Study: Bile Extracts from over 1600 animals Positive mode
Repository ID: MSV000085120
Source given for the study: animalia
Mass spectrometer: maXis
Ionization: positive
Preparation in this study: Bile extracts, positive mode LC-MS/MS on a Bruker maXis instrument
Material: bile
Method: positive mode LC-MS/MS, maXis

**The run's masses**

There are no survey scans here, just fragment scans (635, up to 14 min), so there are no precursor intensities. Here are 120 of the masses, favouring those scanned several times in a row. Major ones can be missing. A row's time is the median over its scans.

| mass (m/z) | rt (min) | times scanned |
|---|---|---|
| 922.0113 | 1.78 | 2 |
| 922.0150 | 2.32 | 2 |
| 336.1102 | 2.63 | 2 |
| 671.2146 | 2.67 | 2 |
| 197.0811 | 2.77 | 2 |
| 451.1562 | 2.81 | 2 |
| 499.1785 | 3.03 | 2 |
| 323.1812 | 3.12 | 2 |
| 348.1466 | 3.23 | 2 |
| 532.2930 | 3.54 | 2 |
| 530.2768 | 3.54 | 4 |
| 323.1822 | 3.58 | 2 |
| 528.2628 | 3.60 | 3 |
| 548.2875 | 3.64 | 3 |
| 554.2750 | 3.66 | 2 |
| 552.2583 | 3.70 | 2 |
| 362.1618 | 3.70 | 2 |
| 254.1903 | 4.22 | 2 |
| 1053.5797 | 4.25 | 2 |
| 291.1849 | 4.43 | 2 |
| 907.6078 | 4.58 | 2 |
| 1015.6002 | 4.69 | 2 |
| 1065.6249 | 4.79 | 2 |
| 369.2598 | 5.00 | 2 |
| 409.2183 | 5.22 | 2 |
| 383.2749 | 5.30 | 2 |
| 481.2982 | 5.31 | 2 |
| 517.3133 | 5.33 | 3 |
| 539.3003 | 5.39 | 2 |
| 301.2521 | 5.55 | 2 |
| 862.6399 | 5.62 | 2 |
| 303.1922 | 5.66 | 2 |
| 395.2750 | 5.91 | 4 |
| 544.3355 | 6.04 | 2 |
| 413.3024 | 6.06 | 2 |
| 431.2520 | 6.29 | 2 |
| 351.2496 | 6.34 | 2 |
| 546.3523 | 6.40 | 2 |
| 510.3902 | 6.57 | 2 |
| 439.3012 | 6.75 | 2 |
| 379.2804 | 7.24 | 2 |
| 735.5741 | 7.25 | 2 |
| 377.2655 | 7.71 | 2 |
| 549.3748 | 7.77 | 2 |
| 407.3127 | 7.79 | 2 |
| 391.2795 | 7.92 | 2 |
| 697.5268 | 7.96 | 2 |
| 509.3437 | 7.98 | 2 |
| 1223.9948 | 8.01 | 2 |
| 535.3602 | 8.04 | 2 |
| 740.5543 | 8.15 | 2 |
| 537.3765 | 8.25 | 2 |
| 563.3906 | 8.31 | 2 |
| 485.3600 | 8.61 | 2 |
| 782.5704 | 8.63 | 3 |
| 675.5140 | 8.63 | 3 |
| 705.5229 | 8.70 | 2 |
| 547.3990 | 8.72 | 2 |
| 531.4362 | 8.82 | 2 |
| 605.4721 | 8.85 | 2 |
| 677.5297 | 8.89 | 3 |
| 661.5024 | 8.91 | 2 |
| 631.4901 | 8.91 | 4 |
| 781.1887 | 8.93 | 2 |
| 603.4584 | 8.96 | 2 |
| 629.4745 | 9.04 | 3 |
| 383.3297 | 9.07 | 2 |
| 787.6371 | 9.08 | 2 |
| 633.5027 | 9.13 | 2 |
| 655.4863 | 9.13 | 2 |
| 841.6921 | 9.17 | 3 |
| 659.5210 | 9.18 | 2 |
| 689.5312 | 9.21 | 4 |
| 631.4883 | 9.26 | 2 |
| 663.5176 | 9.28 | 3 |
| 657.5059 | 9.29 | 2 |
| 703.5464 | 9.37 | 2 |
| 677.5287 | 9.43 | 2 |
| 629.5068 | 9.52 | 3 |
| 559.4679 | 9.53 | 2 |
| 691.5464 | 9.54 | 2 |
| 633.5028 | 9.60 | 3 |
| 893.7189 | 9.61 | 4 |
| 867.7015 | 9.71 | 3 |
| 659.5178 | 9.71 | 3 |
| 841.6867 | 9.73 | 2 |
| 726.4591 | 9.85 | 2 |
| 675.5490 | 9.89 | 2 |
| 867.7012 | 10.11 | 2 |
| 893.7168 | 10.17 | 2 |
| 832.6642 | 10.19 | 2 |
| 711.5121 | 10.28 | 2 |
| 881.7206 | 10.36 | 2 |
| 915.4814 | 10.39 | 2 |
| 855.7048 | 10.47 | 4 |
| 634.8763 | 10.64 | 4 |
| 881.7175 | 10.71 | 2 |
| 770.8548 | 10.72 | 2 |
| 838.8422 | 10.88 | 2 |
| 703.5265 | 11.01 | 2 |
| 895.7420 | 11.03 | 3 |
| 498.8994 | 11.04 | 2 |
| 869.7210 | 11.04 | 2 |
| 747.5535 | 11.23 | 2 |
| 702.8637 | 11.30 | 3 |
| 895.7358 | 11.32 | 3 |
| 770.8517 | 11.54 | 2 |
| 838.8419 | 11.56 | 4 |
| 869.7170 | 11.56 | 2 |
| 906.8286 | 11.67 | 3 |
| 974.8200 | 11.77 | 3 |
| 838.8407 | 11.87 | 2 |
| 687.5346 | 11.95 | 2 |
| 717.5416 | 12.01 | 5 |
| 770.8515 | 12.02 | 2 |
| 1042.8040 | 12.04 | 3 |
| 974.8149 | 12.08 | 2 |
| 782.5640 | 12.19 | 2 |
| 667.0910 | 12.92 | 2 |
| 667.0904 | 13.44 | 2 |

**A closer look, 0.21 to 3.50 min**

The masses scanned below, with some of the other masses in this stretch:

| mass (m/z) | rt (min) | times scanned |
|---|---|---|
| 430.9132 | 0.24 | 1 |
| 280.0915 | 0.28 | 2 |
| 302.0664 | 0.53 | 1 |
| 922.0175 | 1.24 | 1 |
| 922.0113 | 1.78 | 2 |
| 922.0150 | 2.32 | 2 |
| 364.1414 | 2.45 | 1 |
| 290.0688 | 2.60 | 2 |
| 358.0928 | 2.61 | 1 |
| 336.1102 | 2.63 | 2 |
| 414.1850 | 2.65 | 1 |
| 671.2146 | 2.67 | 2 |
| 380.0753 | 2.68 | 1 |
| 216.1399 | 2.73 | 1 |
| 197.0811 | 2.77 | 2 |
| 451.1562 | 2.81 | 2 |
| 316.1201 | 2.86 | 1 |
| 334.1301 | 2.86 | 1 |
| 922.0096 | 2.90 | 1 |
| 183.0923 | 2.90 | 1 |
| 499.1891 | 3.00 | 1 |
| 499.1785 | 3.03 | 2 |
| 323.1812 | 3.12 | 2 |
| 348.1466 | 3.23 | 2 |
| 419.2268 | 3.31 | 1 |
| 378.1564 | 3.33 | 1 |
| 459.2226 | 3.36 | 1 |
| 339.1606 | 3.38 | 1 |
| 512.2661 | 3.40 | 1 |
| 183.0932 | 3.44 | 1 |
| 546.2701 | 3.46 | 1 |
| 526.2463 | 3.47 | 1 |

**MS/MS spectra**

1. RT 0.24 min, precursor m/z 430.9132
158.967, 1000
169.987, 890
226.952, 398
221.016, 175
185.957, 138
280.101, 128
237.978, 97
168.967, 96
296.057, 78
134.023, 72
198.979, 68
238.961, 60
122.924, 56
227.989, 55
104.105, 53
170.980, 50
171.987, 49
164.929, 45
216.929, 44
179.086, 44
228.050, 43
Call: Likely salt cluster ion. A better scan would help confirm this.

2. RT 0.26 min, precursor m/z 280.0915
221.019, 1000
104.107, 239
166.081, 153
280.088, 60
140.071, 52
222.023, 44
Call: [M+Na]+ of C8H20NO6P, probably Glycero-3-phosphocholine, C[N+](C)(C)CCOP(=O)([O-])OCC(O)CO. Class: Glycerophospholipids.
Structure candidates for C8H20NO6P [M+Na]+, most likely first: Glycero-3-phosphocholine, C[N+](C)(C)CCOP(=O)([O-])OCC(O)CO 0.90; other 0.10
Assigned peaks: m/z 104.107 C5H14NO+ choline; m/z 140.071 C7H10NO2+; m/z 221.019 C5H11NaO6P+ from *CCOP(=O)([O-])OCC(O)CO

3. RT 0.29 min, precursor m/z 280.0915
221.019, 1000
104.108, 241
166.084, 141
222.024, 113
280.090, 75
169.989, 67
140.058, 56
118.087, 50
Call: [M+Na]+ of C8H20NO6P, probably Glycero-3-phosphocholine, C[N+](C)(C)CCOP(=O)([O-])OCC(O)CO. Class: Glycerophospholipids.
Structure candidates for C8H20NO6P [M+Na]+, most likely first: Glycero-3-phosphocholine, C[N+](C)(C)CCOP(=O)([O-])OCC(O)CO 0.82; beta-glycerylphosphocholine, C[N+](C)(C)CCOP(=O)([O-])OC(CO)CO 0.07; other 0.11
Assigned peaks: m/z 118.087 C5H12NO2+; m/z 221.019 C5H11NaO6P+ from *CCOP(=O)([O-])OCC(O)CO; m/z 280.090 C8H20NNaO6P+ (precursor)

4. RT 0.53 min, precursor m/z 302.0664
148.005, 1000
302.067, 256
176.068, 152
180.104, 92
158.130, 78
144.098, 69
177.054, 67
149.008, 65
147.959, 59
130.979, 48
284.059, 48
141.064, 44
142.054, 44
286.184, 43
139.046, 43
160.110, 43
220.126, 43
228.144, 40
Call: Ion formula probably C10H17NNaO6S+.
Assigned peaks: m/z 130.979 C4H3O3S+; m/z 148.005 C2H7NNaO3S+; m/z 160.110 C9H15NNa+; m/z 176.068 C8H11NNaO2+; m/z 302.067 C10H17NNaO6S+ (precursor)

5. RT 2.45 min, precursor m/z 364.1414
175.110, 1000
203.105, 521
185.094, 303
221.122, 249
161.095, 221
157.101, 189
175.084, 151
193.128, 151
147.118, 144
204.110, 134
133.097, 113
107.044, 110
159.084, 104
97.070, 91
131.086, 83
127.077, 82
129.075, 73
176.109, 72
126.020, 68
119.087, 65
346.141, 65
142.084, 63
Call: Low-mass fragments fit 157.101 C12H13+, 147.118 C11H15+, 131.086 C10H11+.

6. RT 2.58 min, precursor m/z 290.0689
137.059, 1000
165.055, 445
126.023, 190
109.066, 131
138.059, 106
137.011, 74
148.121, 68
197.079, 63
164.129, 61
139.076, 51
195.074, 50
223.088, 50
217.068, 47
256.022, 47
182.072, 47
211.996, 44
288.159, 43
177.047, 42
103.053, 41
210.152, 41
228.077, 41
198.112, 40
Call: C11H16NO6S+; most likely C11H15NO6S as [M+H]+. No structure assigned.
Assigned peaks: m/z 103.053 C8H7+; m/z 126.023 C2H8NO3S+; m/z 137.059 C8H9O2+; m/z 138.059 C4H12NO2S+; m/z 139.076 C8H11O2+; m/z 165.055 C9H9O3+; m/z 197.079 C10H13O4+; m/z 198.112 C10H16NO3+

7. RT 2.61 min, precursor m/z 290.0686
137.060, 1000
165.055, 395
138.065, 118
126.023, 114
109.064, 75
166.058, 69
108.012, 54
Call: C11H16NO6S+; most likely C11H15NO6S as [M+H]+. No structure assigned.
Assigned peaks: m/z 108.012 C2H6NO2S+; m/z 109.064 C7H9O+; m/z 126.023 C2H8NO3S+; m/z 137.060 C8H9O2+; m/z 165.055 C9H9O3+

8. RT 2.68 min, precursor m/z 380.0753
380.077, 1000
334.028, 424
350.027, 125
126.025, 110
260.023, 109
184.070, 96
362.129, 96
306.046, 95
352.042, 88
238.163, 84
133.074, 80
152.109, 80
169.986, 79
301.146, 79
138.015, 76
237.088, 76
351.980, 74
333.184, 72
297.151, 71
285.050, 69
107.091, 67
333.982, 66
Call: Neutral losses: C2H4 to 352.042.

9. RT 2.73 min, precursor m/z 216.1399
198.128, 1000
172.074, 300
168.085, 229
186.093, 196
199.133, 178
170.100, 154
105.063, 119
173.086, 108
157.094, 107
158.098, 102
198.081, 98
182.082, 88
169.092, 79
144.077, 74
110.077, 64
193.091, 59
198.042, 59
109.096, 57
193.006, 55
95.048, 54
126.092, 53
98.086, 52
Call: Formula candidates: C14H18NO+, score 0.55. The first would be C14H17NO as [M+H]+. If C14H18NO+: assigned ions: 198.128 C14H16N+, 126.092 C7H12NO+, 95.048 C6H7O+. Neutral losses: H2O to 198.128.

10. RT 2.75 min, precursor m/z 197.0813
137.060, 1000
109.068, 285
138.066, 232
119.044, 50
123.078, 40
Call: Formula candidates: C10H13O4+, score 0.35. Neutral losses: C2H4O2 to 137.060.

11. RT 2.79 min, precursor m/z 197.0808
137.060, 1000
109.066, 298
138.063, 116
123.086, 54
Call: Ion formula probably C10H13O4+. This spectrum alone may not be enough to confirm it.
Assigned peaks: m/z 109.066 C7H9O+; m/z 137.060 C8H9O2+

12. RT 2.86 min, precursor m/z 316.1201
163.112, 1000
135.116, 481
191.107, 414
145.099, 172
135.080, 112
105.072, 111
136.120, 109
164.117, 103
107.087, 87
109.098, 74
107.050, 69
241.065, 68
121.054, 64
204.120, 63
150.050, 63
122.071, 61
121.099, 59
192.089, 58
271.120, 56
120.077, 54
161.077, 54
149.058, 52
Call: Ion formula probably C14H22NO5S+.
Assigned peaks: m/z 105.072 C5H13S+; m/z 107.050 C7H7O+; m/z 107.087 C8H11+; m/z 135.080 C9H11O+; m/z 135.116 C10H15+; m/z 163.112 C11H15O+; m/z 191.107 C12H15O2+

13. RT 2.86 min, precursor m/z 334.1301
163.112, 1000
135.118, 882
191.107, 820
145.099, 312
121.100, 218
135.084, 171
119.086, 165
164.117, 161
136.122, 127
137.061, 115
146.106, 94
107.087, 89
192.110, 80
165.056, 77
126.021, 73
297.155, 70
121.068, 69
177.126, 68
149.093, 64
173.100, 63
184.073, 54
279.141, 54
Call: Ion formula probably C14H24NO6S+.
Assigned peaks: m/z 107.087 C8H11+; m/z 119.086 C9H11+; m/z 121.068 C5H13OS+; m/z 121.100 C9H13+; m/z 126.021 C2H8NO3S+; m/z 135.084 C6H15OS+; m/z 163.112 C11H15O+; m/z 165.056 C9H9O3+; m/z 173.100 C9H17OS+; m/z 177.126 C12H17O+; m/z 191.107 C12H15O2+

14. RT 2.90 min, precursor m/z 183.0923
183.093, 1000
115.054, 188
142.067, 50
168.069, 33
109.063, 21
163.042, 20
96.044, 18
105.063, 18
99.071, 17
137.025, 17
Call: Ion formula probably C12H11N2+. A better scan would help confirm this.
Structure candidates for C12H10N2 [M+H]+, most likely first: Harman, Cc1nccc2c1[nH]c1ccccc12 0.21; other 0.79
Assigned peaks: m/z 115.054 C9H7+; m/z 183.093 C12H11N2+ (precursor)

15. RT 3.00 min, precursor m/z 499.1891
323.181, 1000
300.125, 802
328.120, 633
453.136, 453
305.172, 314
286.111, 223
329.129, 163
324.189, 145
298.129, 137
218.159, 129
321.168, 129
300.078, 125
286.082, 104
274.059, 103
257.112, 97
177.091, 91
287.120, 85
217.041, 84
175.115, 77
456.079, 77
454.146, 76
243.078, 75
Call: Formula candidates: C26H31N2O6S+, score 0.14.

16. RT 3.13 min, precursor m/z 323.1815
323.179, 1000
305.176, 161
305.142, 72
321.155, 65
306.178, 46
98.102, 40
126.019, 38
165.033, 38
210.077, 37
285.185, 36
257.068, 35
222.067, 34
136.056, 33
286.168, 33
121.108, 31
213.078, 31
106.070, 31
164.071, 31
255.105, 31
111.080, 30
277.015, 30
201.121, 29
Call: Not annotated.

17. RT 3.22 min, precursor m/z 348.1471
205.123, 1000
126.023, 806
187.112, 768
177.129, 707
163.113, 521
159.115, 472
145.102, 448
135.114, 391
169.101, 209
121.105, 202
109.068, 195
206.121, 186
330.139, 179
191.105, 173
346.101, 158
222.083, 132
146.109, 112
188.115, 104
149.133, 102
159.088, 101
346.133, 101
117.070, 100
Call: Ion formula C15H26NO6S+; adduct and structure open.
Assigned peaks: m/z 117.070 C9H9+; m/z 145.102 C11H13+; m/z 149.133 C11H17+; m/z 159.115 C12H15+; m/z 169.101 C13H13+; m/z 187.112 C13H15O+; m/z 205.123 C13H17O2+; m/z 206.121 C9H20NO2S+; m/z 330.139 C15H24NO5S+

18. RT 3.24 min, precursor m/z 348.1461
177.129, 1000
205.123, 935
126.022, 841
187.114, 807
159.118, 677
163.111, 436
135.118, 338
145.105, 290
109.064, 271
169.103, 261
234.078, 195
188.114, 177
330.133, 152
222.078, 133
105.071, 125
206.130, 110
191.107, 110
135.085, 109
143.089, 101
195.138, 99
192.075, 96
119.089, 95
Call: Ion formula C15H26NO6S+; adduct and structure open.
Structure candidates for C15H25NO6S [M+H]+, most likely first: CC(=CCC(=O)NCCS(=O)(=O)O)CCC=C(C)CCC(=O)O (in silico) 0.10; other 0.90
Assigned peaks: m/z 105.071 C8H9+; m/z 109.064 C7H9O+; m/z 119.089 C6H15S+; m/z 126.022 C2H8NO3S+; m/z 143.089 C8H15S+; m/z 145.105 C8H17S+; m/z 163.111 C11H15O+; m/z 169.103 C10H17S+; m/z 177.129 C9H21OS+; m/z 187.114 C10H19OS+; m/z 191.107 C12H15O2+; m/z 195.138 C12H19O2+; m/z 205.123 C13H17O2+; m/z 222.078 C8H16NO4S+; m/z 234.078 C9H16NO4S+

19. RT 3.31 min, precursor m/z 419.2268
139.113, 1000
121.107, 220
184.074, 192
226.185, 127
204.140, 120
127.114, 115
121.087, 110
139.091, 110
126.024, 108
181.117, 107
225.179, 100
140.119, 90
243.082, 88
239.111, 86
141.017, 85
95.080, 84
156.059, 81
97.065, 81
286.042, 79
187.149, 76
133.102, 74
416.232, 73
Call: Low-mass fragments fit 139.113 C9H15O+, 133.102 C10H13+.

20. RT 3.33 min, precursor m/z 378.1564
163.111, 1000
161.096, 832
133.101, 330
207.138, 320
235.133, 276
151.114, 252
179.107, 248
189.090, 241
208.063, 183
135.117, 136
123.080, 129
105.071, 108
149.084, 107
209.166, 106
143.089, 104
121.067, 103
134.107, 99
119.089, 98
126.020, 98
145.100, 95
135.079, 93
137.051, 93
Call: Low-mass fragments fit 135.117 C10H15+, 133.101 C10H13+.

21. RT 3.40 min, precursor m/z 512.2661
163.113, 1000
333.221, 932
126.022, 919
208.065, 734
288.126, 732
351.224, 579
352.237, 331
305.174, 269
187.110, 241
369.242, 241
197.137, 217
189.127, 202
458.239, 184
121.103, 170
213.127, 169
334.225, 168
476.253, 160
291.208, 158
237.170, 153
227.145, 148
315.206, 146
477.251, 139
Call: Ion formula C26H42NO7S+; adduct and structure open. Class: Steroids and steroid derivatives.
Assigned peaks: m/z 126.022 C2H8NO3S+; m/z 187.110 C13H15O+; m/z 189.127 C13H17O+; m/z 197.137 C12H21S+; m/z 213.127 C15H17O+; m/z 227.145 C13H23OS+; m/z 237.170 C11H25O5+; m/z 288.126 C13H22NO4S+; m/z 305.174 C18H25O4+; m/z 458.239 C26H36NO4S+

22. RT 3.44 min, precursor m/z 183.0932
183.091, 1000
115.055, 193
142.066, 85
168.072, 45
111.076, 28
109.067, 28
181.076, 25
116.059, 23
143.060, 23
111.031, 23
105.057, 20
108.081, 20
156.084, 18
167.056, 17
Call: Ion formula probably C12H11N2+. A better scan would help confirm this.
Assigned peaks: m/z 115.055 C9H7+; m/z 142.066 C10H8N+; m/z 143.060 C9H7N2+; m/z 183.091 C12H11N2+ (precursor)

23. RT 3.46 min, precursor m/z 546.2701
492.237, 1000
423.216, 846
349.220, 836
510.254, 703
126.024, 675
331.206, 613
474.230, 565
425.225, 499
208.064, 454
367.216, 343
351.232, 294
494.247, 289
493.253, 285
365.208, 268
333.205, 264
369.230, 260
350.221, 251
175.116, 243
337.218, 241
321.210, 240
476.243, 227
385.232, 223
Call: Neutral losses: 3 H2O to 492.237.

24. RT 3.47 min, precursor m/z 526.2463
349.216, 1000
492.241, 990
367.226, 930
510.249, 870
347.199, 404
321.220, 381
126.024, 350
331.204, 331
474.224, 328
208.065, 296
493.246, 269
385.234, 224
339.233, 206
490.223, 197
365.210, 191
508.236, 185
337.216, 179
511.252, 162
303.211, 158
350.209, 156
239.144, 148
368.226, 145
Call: Ion formula probably C26H40NO8S+.
Assigned peaks: m/z 208.065 C7H14NO4S+; m/z 239.144 C17H19O+; m/z 303.211 C23H27+; m/z 321.220 C23H29O+; m/z 331.204 C24H27O+; m/z 347.199 C24H27O2+; m/z 349.216 C24H29O2+; m/z 350.209 C23H28NO2+; m/z 365.210 C24H29O3+; m/z 367.226 C24H31O3+; m/z 385.234 C24H33O4+; m/z 490.223 C26H36NO6S+; m/z 508.236 C26H38NO7S+

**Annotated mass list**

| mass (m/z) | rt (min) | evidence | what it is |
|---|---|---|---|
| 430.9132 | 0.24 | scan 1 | probably a salt cluster ion |
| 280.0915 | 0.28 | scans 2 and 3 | likely Glycero-3-phosphocholine, C8H20NO6P [M+Na]+ |
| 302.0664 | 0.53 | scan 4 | tentatively C10H17NNaO6S+ |
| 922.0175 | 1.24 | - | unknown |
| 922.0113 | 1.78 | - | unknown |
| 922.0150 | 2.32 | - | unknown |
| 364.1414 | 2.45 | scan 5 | unknown |
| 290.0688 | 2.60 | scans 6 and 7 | probably C11H15NO6S [M+H]+ |
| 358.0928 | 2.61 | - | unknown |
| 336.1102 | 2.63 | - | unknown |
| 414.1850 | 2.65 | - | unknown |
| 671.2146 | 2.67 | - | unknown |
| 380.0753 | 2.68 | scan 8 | unknown |
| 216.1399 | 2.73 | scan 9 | unknown |
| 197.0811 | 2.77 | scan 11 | tentatively C10H13O4+ |
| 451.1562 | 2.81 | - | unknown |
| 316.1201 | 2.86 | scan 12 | tentatively C14H22NO5S+ |
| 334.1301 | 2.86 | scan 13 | tentatively C14H24NO6S+ |
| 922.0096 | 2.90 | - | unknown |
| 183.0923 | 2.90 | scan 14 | tentatively C12H11N2+ |
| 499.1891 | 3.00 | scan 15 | unknown |
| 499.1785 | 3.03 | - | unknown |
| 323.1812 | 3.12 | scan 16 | unknown |
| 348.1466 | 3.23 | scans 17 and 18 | C15H26NO6S+ |
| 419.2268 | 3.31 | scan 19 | unknown |
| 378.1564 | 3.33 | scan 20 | unknown |
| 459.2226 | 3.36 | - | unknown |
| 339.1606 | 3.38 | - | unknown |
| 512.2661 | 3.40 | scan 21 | C26H42NO7S+ |
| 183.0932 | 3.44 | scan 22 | tentatively C12H11N2+ |
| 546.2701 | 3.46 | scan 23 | unknown |
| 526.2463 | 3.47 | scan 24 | tentatively C26H40NO8S+ |